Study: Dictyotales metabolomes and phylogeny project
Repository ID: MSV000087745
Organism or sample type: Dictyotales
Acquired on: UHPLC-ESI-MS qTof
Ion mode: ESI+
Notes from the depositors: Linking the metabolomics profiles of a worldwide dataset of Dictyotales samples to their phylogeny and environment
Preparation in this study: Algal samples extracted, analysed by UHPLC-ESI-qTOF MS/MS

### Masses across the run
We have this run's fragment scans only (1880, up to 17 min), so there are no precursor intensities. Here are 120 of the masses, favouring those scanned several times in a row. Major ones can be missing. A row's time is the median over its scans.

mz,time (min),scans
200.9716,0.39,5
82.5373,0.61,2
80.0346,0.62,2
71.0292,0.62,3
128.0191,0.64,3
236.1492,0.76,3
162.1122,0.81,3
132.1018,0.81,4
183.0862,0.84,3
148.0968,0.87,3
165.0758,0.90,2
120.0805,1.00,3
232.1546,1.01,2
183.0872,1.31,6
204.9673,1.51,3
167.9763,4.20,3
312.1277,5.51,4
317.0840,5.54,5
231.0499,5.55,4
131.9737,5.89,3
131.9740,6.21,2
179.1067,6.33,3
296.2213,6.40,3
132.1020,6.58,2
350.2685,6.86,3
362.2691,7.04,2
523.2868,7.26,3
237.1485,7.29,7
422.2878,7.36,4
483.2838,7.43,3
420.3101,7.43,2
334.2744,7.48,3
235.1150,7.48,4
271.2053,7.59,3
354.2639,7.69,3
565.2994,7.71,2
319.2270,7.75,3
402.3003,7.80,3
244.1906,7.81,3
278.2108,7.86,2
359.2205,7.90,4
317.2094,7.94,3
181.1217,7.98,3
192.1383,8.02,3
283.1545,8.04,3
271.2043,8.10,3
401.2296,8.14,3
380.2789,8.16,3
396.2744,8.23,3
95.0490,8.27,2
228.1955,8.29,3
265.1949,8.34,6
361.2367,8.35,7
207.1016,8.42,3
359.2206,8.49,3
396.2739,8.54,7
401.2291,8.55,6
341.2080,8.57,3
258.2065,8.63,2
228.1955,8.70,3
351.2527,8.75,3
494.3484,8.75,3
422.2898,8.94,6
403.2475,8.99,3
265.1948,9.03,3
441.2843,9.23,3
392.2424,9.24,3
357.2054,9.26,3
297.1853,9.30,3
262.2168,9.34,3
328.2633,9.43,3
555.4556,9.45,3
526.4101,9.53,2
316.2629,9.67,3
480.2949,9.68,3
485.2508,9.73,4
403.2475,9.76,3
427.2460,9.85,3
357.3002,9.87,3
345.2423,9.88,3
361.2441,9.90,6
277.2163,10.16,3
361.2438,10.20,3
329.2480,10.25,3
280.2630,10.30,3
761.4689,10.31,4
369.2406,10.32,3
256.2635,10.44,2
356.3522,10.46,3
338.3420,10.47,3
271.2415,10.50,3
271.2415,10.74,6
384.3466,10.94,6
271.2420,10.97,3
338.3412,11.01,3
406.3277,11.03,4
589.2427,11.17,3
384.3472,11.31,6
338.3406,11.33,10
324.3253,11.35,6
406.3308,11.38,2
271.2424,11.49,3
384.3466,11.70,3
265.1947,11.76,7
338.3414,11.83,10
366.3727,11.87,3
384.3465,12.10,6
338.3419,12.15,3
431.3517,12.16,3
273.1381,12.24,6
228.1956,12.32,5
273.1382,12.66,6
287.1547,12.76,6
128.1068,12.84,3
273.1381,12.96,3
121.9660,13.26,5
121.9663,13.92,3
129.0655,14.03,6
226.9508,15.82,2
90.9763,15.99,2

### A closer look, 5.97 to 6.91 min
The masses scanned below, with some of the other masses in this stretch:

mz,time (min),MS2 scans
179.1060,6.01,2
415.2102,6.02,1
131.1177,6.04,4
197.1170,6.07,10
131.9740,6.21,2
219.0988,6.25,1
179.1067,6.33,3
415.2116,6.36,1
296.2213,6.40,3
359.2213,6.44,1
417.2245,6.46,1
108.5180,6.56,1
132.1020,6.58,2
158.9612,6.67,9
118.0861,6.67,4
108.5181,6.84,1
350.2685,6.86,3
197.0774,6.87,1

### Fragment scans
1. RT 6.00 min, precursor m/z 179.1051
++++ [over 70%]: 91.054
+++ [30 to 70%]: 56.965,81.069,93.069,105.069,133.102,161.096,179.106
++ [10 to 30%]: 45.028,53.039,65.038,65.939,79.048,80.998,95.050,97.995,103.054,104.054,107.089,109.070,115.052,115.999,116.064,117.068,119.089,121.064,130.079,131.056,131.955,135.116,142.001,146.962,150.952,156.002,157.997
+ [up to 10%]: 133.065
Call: Ion formula C11H15O2+; adduct and structure open. Estimated probability 0.90.
Peak assignments: m/z 53.039 C4H5+ (C7H10O2 lost); m/z 65.038 C5H5+ (C6H10O2 lost); m/z 80.998 C4HO2+ (C7H14 lost); m/z 81.069 C6H9+ (C5H6O2 lost); m/z 91.054 C7H7+ (C4H8O2 lost); m/z 93.069 C7H9+ (C4H6O2 lost); m/z 95.050 C6H7O+ (C5H8O lost); m/z 103.054 C8H7+ (C3H8O2 lost); m/z 105.069 C8H9+ (C3H6O2 lost); m/z 121.064 C8H9O+ (C3H6O lost); m/z 130.079 C10H10+•; m/z 133.065 C9H9O+ (C2H6O lost); m/z 133.102 C10H13+ (CH2O2 lost); m/z 135.116 C10H15+ (CO2 lost); m/z 161.096 C11H13O+ (H2O lost); m/z 179.106 C11H15O2+ precursor

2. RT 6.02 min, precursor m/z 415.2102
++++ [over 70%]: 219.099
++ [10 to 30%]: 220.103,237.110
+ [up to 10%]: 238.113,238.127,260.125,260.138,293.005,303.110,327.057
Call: Likely Loliolide, CC1(C)CC(O)CC2(C)OC(=O)C=C12 (C11H16O3, [2M+Na]+). This ion alone may not settle the call. Estimated probability 0.73.
Peak assignments: m/z 219.099 C11H16NaO3+ (C11H16O3 lost); m/z 237.110 C11H18NaO4+ (C11H14O2 lost)

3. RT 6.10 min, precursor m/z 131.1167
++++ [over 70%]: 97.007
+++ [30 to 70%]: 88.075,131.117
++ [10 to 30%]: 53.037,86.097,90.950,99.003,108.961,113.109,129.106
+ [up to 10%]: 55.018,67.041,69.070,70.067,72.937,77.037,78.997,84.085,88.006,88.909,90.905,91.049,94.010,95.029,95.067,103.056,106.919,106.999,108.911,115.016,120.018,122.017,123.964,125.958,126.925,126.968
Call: Ion formula probably C6H15N2O+. A better scan would help confirm this. Much of the strong signal is not assigned to this ion.

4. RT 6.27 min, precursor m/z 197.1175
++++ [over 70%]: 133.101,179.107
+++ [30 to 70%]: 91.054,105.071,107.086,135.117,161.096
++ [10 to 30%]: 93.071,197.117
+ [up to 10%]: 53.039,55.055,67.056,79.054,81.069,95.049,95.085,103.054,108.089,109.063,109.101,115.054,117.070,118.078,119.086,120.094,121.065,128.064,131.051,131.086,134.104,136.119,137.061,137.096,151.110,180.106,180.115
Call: Putatively Loliolide (C11H16O3, [M+H]+): CC1(C)CC(O)CC2(C)OC(=O)C=C12. Belongs to Organoheterocyclic compounds / Benzofurans.
Peak assignments: m/z 79.054 C6H7+ (C5H10O3 lost); m/z 81.069 C6H9+ (C5H8O3 lost); m/z 91.054 C7H7+ (C4H10O3 lost); m/z 93.071 C7H9+ (C4H8O3 lost); m/z 95.049 C6H7O+ (C5H10O2 lost); m/z 95.085 C7H11+ (C4H6O3 lost); m/z 103.054 C8H7+; m/z 105.071 C8H9+ (C3H8O3 lost); m/z 107.086 C8H11+ (C3H6O3 lost); m/z 109.101 C8H13+ (C3H4O3 lost); m/z 115.054 C9H7+; m/z 117.070 C9H9+; m/z 119.086 C9H11+ (C2H6O3 lost); m/z 121.065 C8H9O+ (C3H8O2 lost); m/z 131.086 C10H11+; m/z 133.101 C10H13+ (CH2O2 + H2O lost); m/z 135.117 C10H15+ (CH2O3 lost); m/z 137.061 C8H9O2+ (C3H8O lost); m/z 137.096 C9H13O+ (C2H4O2 lost); m/z 151.110 C10H15O+ (CH2O2 lost); m/z 161.096 C11H13O+ (2 H2O lost); m/z 179.107 C11H15O2+ (H2O lost); m/z 197.117 C11H17O3+ precursor

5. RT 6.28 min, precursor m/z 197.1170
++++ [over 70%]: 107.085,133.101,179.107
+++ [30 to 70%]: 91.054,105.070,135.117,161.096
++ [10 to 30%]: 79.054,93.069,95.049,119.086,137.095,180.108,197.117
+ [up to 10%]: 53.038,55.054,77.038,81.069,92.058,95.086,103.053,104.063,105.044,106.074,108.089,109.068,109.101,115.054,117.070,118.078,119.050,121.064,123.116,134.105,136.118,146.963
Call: [M+H]+, C11H16O3, CC1(C)CC(O)CC2(C)OC(=O)C=C12, Loliolide [level 2].
Peak assignments: m/z 77.038 C6H5+ (C5H12O3 lost); m/z 79.054 C6H7+ (C5H10O3 lost); m/z 81.069 C6H9+ (C5H8O3 lost); m/z 91.054 C7H7+ (C4H10O3 lost); m/z 93.069 C7H9+ (C4H8O3 lost); m/z 95.049 C6H7O+ (C5H10O2 lost); m/z 95.086 C7H11+ (C4H6O3 lost); m/z 103.053 C8H7+; m/z 105.070 C8H9+ (C3H8O3 lost); m/z 107.085 C8H11+ (C3H6O3 lost); m/z 109.101 C8H13+ (C3H4O3 lost); m/z 115.054 C9H7+; m/z 117.070 C9H9+; m/z 119.086 C9H11+ (C2H6O3 lost); m/z 121.064 C8H9O+ (C3H8O2 lost); m/z 123.116 C9H15+ (C2H2O3 lost); m/z 133.101 C10H13+ (CH2O2 + H2O lost); m/z 135.117 C10H15+ (CH2O3 lost); m/z 137.095 C9H13O+ (C2H4O2 lost); m/z 161.096 C11H13O+ (2 H2O lost); m/z 179.107 C11H15O2+ (H2O lost); m/z 197.117 C11H17O3+ precursor

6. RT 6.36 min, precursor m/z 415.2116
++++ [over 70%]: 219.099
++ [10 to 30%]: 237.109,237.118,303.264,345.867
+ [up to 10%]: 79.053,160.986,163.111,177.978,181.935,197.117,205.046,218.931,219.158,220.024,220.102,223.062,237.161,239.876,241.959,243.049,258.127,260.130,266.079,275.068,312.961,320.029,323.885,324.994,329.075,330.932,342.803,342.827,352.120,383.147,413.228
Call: Ion formula probably C24H31O6+. Much of the strong signal is not assigned to this ion.

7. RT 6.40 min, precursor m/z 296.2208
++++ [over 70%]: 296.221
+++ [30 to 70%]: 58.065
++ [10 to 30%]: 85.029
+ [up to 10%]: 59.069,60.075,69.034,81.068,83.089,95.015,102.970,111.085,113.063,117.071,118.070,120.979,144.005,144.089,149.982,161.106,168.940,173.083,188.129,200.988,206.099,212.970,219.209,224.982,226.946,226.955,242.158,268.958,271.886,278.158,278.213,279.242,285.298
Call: C17H30NO3+; most likely C17H29NO3 as [M+H]+. No structure assigned. Estimated probability 0.86.
Possible structures for C17H29NO3 [M+H]+ (probability): CC1=CCCC2(C)OC2C2OC(O)C(CN(C)C)C2CC1: 0.21; CC1CC2OC(=O)C(CN(C)C)C2CC2(C)C(O)CCC12: 0.06; not listed: 0.73
Peak assignments: m/z 58.065 C3H8N+; m/z 69.034 C4H5O+; m/z 85.029 C4H5O2+; m/z 188.129 C9H18NO3+ (C8H12 lost); m/z 296.221 C17H30NO3+ precursor

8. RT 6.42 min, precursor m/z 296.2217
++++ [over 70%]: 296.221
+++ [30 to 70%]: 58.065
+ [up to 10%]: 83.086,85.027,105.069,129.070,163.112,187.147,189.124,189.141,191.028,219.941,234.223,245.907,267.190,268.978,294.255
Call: C17H30NO3+; most likely C17H29NO3 as [M+H]+. No structure assigned. Estimated probability 0.90.
Possible structures for C17H29NO3 [M+H]+ (probability): CC1=C2CCC(C)(O)C2C2OC(O)C(CN(C)C)C2CC1: 0.14; CC1=CCCC2(C)OC2C2OC(O)C(CN(C)C)C2CC1: 0.09; CC1CC2OC(=O)C(CN(C)C)C2CC2(C)C(O)CCC12: 0.06; CC1CCCC2(C)CC3OC(=O)C(CN(C)C)C3CC12O: 0.05; not listed: 0.66
Peak assignments: m/z 58.065 C3H8N+; m/z 85.027 C4H5O2+; m/z 105.069 C8H9+ (C9H21NO3 lost); m/z 296.221 C17H30NO3+ precursor

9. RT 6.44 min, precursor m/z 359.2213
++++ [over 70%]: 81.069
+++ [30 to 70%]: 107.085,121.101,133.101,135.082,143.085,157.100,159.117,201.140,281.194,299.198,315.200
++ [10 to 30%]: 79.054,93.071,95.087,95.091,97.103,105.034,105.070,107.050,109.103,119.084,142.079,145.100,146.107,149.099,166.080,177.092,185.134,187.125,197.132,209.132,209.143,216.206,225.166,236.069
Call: Ion formula C22H31O4+; adduct and structure open.

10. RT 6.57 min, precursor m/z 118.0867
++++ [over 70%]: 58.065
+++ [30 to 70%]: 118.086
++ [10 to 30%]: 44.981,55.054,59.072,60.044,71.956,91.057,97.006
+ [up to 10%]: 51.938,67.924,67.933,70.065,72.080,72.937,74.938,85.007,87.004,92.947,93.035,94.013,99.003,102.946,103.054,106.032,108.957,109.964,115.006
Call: Ion formula C5H12NO2+; adduct and structure open. Estimated probability 0.98.
Peak assignments: m/z 55.054 C4H7+ (CH5NO2 lost); m/z 58.065 C3H8N+ (C2H4O2 lost); m/z 60.044 C2H6NO+ (C3H6O lost); m/z 118.086 C5H12NO2+ precursor

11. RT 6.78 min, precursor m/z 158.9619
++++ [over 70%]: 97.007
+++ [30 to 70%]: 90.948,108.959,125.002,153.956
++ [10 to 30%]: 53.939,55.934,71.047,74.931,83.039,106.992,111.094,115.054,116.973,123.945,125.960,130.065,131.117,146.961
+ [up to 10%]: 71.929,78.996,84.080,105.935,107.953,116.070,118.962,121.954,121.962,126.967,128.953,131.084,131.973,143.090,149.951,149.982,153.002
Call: Likely salt cluster ion. Estimated probability 0.80.

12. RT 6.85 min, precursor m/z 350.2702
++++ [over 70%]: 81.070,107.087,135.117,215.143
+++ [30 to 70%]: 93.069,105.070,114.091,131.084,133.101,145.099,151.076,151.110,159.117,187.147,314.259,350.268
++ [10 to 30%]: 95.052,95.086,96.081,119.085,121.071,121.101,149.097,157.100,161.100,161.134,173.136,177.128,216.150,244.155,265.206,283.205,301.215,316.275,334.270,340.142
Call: C21H36NO3+; most likely C21H35NO3 as [M+H]+. No structure assigned. Estimated probability 0.70.
Peak assignments: m/z 81.070 C6H9+; m/z 93.069 C7H9+; m/z 95.086 C7H11+; m/z 96.081 C6H10N+; m/z 105.070 C8H9+; m/z 114.091 C6H12NO+; m/z 119.085 C9H11+; m/z 121.101 C9H13+; m/z 131.084 C10H11+; m/z 133.101 C10H13+; m/z 135.117 C10H15+; m/z 149.097 C10H13O+; m/z 151.076 C9H11O2+ (C12H25NO lost); m/z 157.100 C12H13+; m/z 159.117 C12H15+ (C9H21NO3 lost); m/z 177.128 C12H17O+ (C9H19NO2 lost); m/z 216.150 C15H20O+•; m/z 283.205 C20H27O+; m/z 301.215 C20H29O2+; m/z 350.268 C21H36NO3+ precursor

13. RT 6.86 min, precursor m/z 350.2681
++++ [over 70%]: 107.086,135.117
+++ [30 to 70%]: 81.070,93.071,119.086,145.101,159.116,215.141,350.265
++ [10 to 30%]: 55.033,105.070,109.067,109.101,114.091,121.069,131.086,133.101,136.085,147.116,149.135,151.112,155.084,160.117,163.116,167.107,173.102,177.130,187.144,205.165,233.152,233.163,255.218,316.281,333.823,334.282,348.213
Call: Ion formula C21H36NO3+; adduct and structure open. Estimated probability 1.00.
Possible structures for C21H32O3 [M+NH4]+ (probability): Alfaxalone, CC(=O)C1CCC2C3CCC4CC(O)CCC4(C)C3C(=O)CC12C: 0.14; not listed: 0.86
Peak assignments: m/z 81.070 C6H9+; m/z 93.071 C7H9+; m/z 105.070 C8H9+; m/z 107.086 C8H11+; m/z 109.101 C8H13+; m/z 114.091 C6H12NO+; m/z 119.086 C9H11+; m/z 131.086 C10H11+; m/z 133.101 C10H13+; m/z 135.117 C10H15+; m/z 145.101 C11H13+; m/z 147.116 C11H15+; m/z 151.112 C10H15O+ (C11H21NO2 lost); m/z 159.116 C12H15+ (C9H21NO3 lost); m/z 167.107 C10H15O2+ (C11H21NO lost); m/z 233.152 C15H21O2+ (C6H15NO lost); m/z 350.265 C21H36NO3+ precursor

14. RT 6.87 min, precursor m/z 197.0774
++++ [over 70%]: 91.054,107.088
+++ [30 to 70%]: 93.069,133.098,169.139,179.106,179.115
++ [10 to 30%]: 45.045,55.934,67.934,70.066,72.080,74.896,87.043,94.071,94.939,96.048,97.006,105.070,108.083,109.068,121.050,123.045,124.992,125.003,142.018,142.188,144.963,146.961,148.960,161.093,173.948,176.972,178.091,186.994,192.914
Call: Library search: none. No confident formula. By mass alone: 87.043 C4H7O2+.

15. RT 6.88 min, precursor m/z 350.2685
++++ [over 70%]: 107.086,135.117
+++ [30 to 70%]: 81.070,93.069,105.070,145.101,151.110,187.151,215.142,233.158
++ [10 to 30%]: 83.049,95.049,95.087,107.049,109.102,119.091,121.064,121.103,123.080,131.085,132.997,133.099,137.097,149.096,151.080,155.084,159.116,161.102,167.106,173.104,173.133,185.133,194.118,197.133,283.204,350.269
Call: Ion formula probably C21H36NO3+. Estimated probability 0.89.
Peak assignments: m/z 81.070 C6H9+; m/z 83.049 C5H7O+; m/z 93.069 C7H9+; m/z 95.049 C6H7O+; m/z 105.070 C8H9+; m/z 107.049 C7H7O+; m/z 107.086 C8H11+; m/z 109.102 C8H13+; m/z 121.064 C8H9O+; m/z 123.080 C8H11O+; m/z 131.085 C10H11+; m/z 135.117 C10H15+; m/z 137.097 C9H13O+; m/z 145.101 C11H13+; m/z 149.096 C10H13O+; m/z 159.116 C12H15+ (C9H21NO3 lost); m/z 167.106 C10H15O2+ (C11H21NO lost); m/z 173.133 C13H17+ (C8H19NO3 lost); m/z 185.133 C14H17+; m/z 194.118 C11H16NO2+ (C10H20O lost); m/z 283.204 C20H27O+; m/z 350.269 C21H36NO3+ precursor

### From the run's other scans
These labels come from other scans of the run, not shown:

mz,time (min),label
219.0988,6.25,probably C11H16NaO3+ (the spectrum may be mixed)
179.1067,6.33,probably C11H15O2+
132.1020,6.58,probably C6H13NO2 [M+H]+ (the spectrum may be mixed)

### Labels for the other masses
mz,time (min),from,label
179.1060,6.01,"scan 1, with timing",probably [M+H-H2O]+ of the molecule that gives 415.2102 (likely Loliolide)
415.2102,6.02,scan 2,"likely Loliolide, C11H16O3 [2M+Na]+"
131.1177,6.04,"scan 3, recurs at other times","tentatively C6H15N2O+ (the spectrum may be mixed) (perhaps background, or a peak's tail)"
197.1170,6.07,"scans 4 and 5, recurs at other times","putatively Loliolide, C11H16O3 [M+H]+ (perhaps background, or a peak's tail)"
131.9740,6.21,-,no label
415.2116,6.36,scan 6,tentatively C24H31O6+ (the spectrum may be mixed)
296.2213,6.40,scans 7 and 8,probably C17H29NO3 [M+H]+
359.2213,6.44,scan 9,probably C22H31O4+
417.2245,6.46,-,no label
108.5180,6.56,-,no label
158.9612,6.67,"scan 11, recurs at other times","probably a salt cluster ion (perhaps background, or a peak's tail)"
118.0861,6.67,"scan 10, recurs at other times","C5H12NO2+ (perhaps background, or a peak's tail)"
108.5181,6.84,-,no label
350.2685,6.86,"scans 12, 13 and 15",probably C21H35NO3 [M+H]+
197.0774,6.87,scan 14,no label

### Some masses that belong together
- At 6.02 min, 2 masses probably come from one molecule, likely Loliolide (C11H16O3): 415.2102 [2M+Na]+ and 179.1060 [M+H-H2O]+.